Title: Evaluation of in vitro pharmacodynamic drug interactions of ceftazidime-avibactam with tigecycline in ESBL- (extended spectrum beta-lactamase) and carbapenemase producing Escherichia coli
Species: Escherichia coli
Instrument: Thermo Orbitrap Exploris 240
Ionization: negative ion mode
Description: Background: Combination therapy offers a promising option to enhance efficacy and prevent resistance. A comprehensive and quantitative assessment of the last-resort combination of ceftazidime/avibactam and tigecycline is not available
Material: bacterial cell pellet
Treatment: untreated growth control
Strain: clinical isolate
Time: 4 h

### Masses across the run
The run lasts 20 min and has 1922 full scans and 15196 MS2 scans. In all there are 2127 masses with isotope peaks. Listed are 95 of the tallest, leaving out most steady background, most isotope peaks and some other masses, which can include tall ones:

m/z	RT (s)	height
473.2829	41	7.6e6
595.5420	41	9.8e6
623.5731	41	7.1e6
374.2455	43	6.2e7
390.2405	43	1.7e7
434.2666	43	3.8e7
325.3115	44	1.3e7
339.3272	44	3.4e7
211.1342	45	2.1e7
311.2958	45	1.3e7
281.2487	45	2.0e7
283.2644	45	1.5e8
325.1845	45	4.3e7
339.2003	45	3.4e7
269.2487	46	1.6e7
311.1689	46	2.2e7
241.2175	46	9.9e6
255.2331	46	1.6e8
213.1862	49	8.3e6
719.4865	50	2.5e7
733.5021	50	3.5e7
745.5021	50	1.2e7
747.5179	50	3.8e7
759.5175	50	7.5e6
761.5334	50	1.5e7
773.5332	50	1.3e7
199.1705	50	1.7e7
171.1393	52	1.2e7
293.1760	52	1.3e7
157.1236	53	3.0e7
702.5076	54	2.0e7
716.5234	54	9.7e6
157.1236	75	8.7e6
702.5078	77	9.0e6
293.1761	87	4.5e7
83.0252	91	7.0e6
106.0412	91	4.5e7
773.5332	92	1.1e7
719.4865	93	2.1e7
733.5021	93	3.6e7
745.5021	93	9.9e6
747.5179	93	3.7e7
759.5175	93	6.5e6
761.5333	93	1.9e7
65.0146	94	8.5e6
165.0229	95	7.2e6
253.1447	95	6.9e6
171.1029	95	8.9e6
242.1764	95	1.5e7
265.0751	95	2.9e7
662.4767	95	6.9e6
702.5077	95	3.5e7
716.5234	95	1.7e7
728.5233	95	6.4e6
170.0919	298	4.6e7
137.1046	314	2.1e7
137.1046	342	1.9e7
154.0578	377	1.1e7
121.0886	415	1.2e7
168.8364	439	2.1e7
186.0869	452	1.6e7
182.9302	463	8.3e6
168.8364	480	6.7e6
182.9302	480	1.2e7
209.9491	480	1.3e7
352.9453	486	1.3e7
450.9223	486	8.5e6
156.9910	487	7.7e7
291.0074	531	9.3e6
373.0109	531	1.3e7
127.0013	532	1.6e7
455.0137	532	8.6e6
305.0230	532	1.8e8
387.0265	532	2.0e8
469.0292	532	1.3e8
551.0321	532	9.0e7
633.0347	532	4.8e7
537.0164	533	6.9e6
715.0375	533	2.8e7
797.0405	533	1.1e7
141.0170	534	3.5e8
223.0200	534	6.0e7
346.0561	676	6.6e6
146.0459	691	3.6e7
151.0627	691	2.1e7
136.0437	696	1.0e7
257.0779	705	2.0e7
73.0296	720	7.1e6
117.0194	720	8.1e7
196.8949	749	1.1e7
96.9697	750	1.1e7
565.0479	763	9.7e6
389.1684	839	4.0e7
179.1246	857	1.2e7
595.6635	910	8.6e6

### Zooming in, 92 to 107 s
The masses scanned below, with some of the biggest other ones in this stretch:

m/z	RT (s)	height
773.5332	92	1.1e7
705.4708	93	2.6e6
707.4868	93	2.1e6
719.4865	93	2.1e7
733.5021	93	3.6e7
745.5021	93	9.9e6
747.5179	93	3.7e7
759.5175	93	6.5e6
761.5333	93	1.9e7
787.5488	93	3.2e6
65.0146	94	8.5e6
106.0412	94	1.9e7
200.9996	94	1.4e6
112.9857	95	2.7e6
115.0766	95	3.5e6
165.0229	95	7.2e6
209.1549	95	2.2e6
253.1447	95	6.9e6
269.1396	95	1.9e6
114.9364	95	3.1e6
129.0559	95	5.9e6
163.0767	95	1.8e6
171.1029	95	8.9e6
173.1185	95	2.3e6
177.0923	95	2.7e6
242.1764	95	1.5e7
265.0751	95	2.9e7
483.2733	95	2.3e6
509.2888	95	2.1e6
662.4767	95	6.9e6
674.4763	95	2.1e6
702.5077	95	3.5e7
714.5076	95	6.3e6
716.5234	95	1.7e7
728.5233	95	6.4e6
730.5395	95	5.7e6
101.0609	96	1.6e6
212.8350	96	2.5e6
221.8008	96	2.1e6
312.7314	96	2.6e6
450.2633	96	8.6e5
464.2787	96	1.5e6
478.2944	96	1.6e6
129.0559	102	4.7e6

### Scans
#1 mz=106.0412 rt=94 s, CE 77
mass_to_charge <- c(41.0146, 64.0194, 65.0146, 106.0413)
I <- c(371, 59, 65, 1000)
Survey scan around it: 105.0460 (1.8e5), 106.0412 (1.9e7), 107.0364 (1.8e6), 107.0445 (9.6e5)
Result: Likely formula C5H5N3 ([M-H]-, ion C5H4N3-). Estimated probability 0.90.
Peak assignments:
m/z 64.0194 C4H2N-
m/z 65.0146 C3HN2-
m/z 106.0413 C5H4N3- precursor
Candidates for C5H5N3 [M-H]-, with the chance of each:
5-ethynyl-1H-imidazol-2-amine, C#Cc1cnc(N)[nH]1, p=0.11
CC(CC#N)=NC#N (in silico), p=0.04
not listed, p=0.85

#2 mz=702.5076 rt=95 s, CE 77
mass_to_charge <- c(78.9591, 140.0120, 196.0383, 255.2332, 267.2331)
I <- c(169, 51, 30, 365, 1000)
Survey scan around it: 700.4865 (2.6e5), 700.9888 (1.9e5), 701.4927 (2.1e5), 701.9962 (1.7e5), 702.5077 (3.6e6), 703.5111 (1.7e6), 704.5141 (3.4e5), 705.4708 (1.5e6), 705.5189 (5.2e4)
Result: The fragments point to phosphatidylethanolamine: PE 16:0_17:1, C38H74NO8P, [M-H]-.
Peak assignments:
m/z 78.9591 O3P-
m/z 140.0120 C2H7NO4P-
m/z 255.2332 C16H31O2-
m/z 267.2331 C17H31O2-

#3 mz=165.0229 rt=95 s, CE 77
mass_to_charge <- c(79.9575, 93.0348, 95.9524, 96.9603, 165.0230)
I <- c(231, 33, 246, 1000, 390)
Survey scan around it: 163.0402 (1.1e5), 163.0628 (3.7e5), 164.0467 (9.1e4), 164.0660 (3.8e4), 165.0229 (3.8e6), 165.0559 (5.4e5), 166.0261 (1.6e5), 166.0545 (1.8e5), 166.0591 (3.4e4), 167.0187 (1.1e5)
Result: Likely formula C5H10O4S ([M-H]-, ion C5H9O4S-). Estimated probability 1.00. Likely class: Organic sulfuric acids and derivatives.
Peak assignments:
m/z 96.9603 HO4S-
m/z 165.0230 C5H9O4S- precursor
Candidates for C5H10O4S [M-H]-, with the chance of each:
[(3-methylbut-2-en-1-yl)oxy]sulfonic acid, CC(C)=CCOS(=O)(=O)O, p=0.16
pent-2-enyl hydrogen sulfate, CCC=CCOS(=O)(=O)O (in silico), p=0.03
not listed, p=0.81

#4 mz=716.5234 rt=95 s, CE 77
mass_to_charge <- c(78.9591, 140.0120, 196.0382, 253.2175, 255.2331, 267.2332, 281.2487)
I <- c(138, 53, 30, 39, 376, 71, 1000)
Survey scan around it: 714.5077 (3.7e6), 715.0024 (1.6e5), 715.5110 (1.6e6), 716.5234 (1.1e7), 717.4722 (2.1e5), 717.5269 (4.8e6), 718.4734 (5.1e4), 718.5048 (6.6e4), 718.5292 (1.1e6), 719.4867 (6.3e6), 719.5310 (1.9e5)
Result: Lipid: PE 16:0_18:1 (C39H76NO8P, [M-H]-).
Peak assignments:
m/z 78.9591 O3P-
m/z 140.0120 C2H7NO4P-
m/z 255.2331 C16H31O2-
m/z 267.2332 C17H31O2-
m/z 281.2487 C18H33O2-

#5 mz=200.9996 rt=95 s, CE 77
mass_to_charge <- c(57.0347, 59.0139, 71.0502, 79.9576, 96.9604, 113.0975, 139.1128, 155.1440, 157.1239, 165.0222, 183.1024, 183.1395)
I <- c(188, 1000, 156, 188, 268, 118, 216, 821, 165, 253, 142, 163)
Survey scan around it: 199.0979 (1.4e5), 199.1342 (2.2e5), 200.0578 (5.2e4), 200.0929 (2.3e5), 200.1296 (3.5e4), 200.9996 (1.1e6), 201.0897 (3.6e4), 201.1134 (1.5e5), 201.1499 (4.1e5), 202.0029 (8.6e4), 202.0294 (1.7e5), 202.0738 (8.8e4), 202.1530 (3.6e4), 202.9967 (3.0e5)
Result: Elutes with scan 3, and together they fit one molecule, C5H10O4S, as [M-H]- there and [M+Cl]- here. So this ion is probably C5H10ClO4S-.
Peak assignments:
m/z 57.0347 C3H5O-
m/z 59.0139 C2H3O2-
m/z 71.0502 C4H7O-
m/z 96.9604 HO4S-
m/z 165.0222 C5H9O4S-

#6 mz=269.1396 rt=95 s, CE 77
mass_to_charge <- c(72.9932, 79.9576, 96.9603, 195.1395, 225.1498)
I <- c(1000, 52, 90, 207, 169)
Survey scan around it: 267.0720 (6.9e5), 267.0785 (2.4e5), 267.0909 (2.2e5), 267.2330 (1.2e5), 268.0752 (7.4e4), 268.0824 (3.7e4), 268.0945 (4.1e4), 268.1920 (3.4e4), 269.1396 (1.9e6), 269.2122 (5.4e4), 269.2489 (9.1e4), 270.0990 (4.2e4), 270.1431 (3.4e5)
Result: Composition C14H21O5-; not identified further. Estimated probability 1.00.
Peak assignments:
m/z 72.9932 C2HO3-
m/z 195.1395 C12H19O2-
m/z 225.1498 C13H21O3-

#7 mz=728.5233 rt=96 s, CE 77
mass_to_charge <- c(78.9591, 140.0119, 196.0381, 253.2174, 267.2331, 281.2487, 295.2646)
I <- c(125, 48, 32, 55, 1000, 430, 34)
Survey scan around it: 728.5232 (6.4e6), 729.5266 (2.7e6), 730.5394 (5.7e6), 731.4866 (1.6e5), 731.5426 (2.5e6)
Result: The fragments point to phosphatidylethanolamine: PE 17:1_18:1, C40H76NO8P, [M-H]-.
Peak assignments:
m/z 78.9591 O3P-
m/z 140.0119 C2H7NO4P-
m/z 253.2174 C16H29O2-
m/z 267.2331 C17H31O2-
m/z 281.2487 C18H33O2-

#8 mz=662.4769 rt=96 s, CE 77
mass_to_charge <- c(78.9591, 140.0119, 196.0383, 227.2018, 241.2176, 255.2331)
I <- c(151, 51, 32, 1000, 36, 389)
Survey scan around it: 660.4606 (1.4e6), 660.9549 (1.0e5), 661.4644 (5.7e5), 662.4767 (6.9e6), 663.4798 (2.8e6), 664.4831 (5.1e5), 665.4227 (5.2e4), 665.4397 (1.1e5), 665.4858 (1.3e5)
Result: phosphatidylethanolamine; PE 14:0_16:0; C35H70NO8P; [M-H]-.
Peak assignments:
m/z 78.9591 O3P-
m/z 140.0119 C2H7NO4P-
m/z 227.2018 C14H27O2-
m/z 255.2331 C16H31O2-

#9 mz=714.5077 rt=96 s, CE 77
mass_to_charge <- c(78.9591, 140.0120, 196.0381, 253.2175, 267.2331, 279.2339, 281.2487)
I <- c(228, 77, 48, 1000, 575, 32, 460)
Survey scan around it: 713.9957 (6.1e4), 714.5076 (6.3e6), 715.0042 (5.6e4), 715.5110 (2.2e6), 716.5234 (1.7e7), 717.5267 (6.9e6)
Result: [M-H]- of PE 34:2, C39H74NO8P (rule-based lipid annotation).
Peak assignments:
m/z 78.9591 O3P-
m/z 140.0120 C2H7NO4P-
m/z 196.0381 C5H11NO5P-
m/z 253.2175 C16H29O2-
m/z 267.2331 C17H31O2-
m/z 281.2487 C18H33O2-

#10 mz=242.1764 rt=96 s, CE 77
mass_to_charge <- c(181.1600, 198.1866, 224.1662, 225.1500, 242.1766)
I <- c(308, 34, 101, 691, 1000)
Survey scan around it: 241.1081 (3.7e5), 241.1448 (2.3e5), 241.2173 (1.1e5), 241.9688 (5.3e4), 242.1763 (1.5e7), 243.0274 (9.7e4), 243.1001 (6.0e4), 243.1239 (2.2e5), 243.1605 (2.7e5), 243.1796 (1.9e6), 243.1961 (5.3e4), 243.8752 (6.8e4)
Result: Likely formula C13H25NO3 ([M-H]-, ion C13H24NO3-). Estimated probability 1.00. Likely class: Fatty Acyls.
Peak assignments:
m/z 181.1600 C12H21O-
m/z 198.1866 C12H24NO-
m/z 224.1662 C13H22NO2-
m/z 225.1500 C13H21O3-
m/z 242.1766 C13H24NO3- precursor
Candidates for C13H25NO3 [M-H]-, with the chance of each:
13-amino-13-oxotridecanoic acid, NC(=O)CCCCCCCCCCCC(=O)O (in silico), p=0.17
not listed, p=0.83

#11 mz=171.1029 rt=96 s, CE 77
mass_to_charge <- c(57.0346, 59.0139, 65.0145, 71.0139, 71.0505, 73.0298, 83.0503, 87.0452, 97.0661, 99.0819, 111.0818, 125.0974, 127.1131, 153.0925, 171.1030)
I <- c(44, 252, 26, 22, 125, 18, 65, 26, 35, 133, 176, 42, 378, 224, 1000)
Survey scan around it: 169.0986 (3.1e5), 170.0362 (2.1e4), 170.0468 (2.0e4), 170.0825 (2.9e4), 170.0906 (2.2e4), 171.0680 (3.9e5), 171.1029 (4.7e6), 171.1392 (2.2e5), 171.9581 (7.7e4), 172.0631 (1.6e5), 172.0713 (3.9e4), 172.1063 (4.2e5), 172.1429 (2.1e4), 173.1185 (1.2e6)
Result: Composition C9H15O3-; not identified further. Estimated probability 1.00.
Peak assignments:
m/z 57.0346 C3H5O-
m/z 59.0139 C2H3O2-
m/z 71.0139 C3H3O2-
m/z 71.0505 C4H7O-
m/z 73.0298 C3H5O2-
m/z 83.0503 C5H7O-
m/z 87.0452 C4H7O2-
m/z 97.0661 C6H9O-
m/z 99.0819 C6H11O-
m/z 111.0818 C7H11O-
m/z 125.0974 C8H13O-
m/z 127.1131 C8H15O-
m/z 153.0925 C9H13O2-
m/z 171.1030 C9H15O3- precursor

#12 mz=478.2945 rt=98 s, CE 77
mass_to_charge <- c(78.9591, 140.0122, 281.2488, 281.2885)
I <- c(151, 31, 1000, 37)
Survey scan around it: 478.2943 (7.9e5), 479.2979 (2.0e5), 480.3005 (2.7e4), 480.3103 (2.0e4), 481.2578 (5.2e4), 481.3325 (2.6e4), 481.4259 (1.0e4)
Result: Level 3: LPE 18:1 | C23H46NO7P | [M-H]-.
Peak assignments:
m/z 78.9591 O3P-
m/z 281.2488 C18H33O2-

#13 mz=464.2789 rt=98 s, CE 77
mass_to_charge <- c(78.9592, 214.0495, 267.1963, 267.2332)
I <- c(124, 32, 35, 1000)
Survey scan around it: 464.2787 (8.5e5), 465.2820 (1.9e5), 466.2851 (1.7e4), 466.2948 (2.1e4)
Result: LPE 17:1, C22H44NO7P, [M-H]-; lysophosphatidylethanolamine by its class-specific fragments.
Peak assignments:
m/z 78.9592 O3P-
m/z 267.2332 C17H31O2-

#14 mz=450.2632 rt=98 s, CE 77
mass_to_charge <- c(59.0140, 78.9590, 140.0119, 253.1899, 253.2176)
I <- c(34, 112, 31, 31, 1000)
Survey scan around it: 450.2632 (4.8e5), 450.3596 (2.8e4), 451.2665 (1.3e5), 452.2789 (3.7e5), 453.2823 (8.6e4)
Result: Lipid: LPE 16:1 (C21H42NO7P, [M-H]-).
Peak assignments:
m/z 78.9590 O3P-
m/z 253.2176 C16H29O2-

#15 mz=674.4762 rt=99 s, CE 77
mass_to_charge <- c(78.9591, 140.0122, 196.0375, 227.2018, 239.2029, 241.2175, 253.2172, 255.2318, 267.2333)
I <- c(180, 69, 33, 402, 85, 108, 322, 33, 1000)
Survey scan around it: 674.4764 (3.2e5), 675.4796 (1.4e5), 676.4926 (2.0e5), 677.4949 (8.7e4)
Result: Level 3: PE 14:0_17:1 | C36H70NO8P | [M-H]-.
Peak assignments:
m/z 78.9591 O3P-
m/z 140.0122 C2H7NO4P-
m/z 227.2018 C14H27O2-
m/z 241.2175 C15H29O2-
m/z 253.2172 C16H29O2-
m/z 267.2333 C17H31O2-

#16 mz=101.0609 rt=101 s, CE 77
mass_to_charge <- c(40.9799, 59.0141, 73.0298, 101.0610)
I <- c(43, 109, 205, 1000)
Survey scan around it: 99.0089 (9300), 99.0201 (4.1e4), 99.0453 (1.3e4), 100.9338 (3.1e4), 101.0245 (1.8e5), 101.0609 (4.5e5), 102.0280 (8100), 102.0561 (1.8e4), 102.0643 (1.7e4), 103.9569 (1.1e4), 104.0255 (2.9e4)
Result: Likely formula C5H10O2 ([M-H]-, ion C5H9O2-). Estimated probability 0.89.
Peak assignments:
m/z 59.0141 C2H3O2-
m/z 73.0298 C3H5O2-
m/z 101.0610 C5H9O2- precursor
Candidates for C5H10O2 [M-H]-, with the chance of each:
2-methylcyclobutane-1,1-diol, CC1CCC1(O)O, p=0.46
Ethyl propionate, CCOC(=O)CC, p=0.10
1-hydroperoxy-3-methylbut-2-ene, CC(C)=CCOO, p=0.04
not listed, p=0.40

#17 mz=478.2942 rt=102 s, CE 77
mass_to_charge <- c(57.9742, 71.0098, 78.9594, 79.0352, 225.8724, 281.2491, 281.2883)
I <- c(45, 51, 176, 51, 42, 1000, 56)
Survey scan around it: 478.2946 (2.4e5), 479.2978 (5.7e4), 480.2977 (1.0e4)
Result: Likely the lipid LPE 18:1 (C23H46NO7P, [M-H]-). Estimated probability 0.82.
Peak assignments:
m/z 78.9594 O3P-
m/z 281.2491 C18H33O2-

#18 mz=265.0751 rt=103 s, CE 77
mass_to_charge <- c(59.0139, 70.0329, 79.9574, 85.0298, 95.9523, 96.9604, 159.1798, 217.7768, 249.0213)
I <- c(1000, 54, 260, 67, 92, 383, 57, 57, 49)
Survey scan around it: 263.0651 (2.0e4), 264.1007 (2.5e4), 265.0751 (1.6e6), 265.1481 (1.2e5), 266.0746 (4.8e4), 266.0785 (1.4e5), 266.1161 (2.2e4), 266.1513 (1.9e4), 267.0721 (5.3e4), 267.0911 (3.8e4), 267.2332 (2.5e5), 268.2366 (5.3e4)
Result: Best ion formula, uncertain: C10H17O6S-. This scan alone may not settle the call. Estimated probability 0.89.
Peak assignments:
m/z 59.0139 C2H3O2-
m/z 85.0298 C4H5O2-
m/z 96.9604 HO4S-

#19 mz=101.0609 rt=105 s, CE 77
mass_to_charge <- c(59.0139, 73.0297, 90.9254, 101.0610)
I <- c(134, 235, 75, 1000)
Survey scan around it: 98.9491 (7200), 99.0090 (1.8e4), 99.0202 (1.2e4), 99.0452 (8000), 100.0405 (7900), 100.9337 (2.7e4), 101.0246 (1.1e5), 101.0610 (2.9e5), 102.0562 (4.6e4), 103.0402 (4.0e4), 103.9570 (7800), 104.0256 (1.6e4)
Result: Likely formula C5H10O2 ([M-H]-, ion C5H9O2-). Estimated probability 0.89.
Peak assignments:
m/z 59.0139 C2H3O2-
m/z 73.0297 C3H5O2-
m/z 101.0610 C5H9O2- precursor
Candidates for C5H10O2 [M-H]-, with the chance of each:
2-methylcyclobutane-1,1-diol, CC1CCC1(O)O, p=0.43
Ethyl propionate, CCOC(=O)CC, p=0.12
Butyl formate, CCCCOC=O, p=0.04
not listed, p=0.41

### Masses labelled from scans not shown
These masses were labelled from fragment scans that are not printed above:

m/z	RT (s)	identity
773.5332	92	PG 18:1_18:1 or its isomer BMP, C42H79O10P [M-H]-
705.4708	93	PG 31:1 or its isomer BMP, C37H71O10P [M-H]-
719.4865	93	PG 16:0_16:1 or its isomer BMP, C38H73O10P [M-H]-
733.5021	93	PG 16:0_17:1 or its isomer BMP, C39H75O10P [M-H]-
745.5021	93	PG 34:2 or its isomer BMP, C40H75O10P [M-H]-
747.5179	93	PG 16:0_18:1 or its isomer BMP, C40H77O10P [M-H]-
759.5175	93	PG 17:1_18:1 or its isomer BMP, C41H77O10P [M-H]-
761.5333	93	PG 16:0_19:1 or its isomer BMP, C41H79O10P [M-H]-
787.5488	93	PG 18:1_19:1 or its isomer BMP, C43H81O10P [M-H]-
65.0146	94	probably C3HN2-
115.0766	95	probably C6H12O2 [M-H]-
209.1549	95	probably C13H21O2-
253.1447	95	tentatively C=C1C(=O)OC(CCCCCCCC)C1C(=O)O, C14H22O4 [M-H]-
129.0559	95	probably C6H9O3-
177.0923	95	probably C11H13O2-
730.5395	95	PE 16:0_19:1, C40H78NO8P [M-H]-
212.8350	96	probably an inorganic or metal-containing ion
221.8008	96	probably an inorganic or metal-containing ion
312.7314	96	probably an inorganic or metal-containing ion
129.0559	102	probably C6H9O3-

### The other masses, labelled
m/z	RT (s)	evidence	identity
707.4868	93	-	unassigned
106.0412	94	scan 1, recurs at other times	probably C5H5N3 [M-H]- (perhaps background, or a peak's tail)
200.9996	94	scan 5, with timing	probably [M+Cl]- of the molecule that gives 165.0229 (C5H10O4S)
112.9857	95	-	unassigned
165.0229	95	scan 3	probably C5H10O4S [M-H]-
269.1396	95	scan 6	C14H21O5-
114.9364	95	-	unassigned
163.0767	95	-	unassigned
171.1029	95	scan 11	C9H15O3-
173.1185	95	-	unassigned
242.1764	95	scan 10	probably C13H25NO3 [M-H]-
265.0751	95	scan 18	tentatively C10H17O6S-
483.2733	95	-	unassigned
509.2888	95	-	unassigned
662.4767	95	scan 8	PE 14:0_16:0, C35H70NO8P [M-H]-
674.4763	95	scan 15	PE 14:0_17:1, C36H70NO8P [M-H]-
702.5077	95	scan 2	PE 16:0_17:1, C38H74NO8P [M-H]-
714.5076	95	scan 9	PE 34:2, C39H74NO8P [M-H]-
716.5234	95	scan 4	PE 16:0_18:1, C39H76NO8P [M-H]-
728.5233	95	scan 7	PE 17:1_18:1, C40H76NO8P [M-H]-
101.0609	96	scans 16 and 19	probably C5H10O2 [M-H]-
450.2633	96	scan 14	LPE 16:1, C21H42NO7P [M-H]-
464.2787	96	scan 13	LPE 17:1, C22H44NO7P [M-H]-
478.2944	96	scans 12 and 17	LPE 18:1, C23H46NO7P [M-H]-

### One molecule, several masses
- At 95 s, 2 masses probably come from one molecule, C5H10O4S: 165.0229 [M-H]- and 200.9996 [M+Cl]-.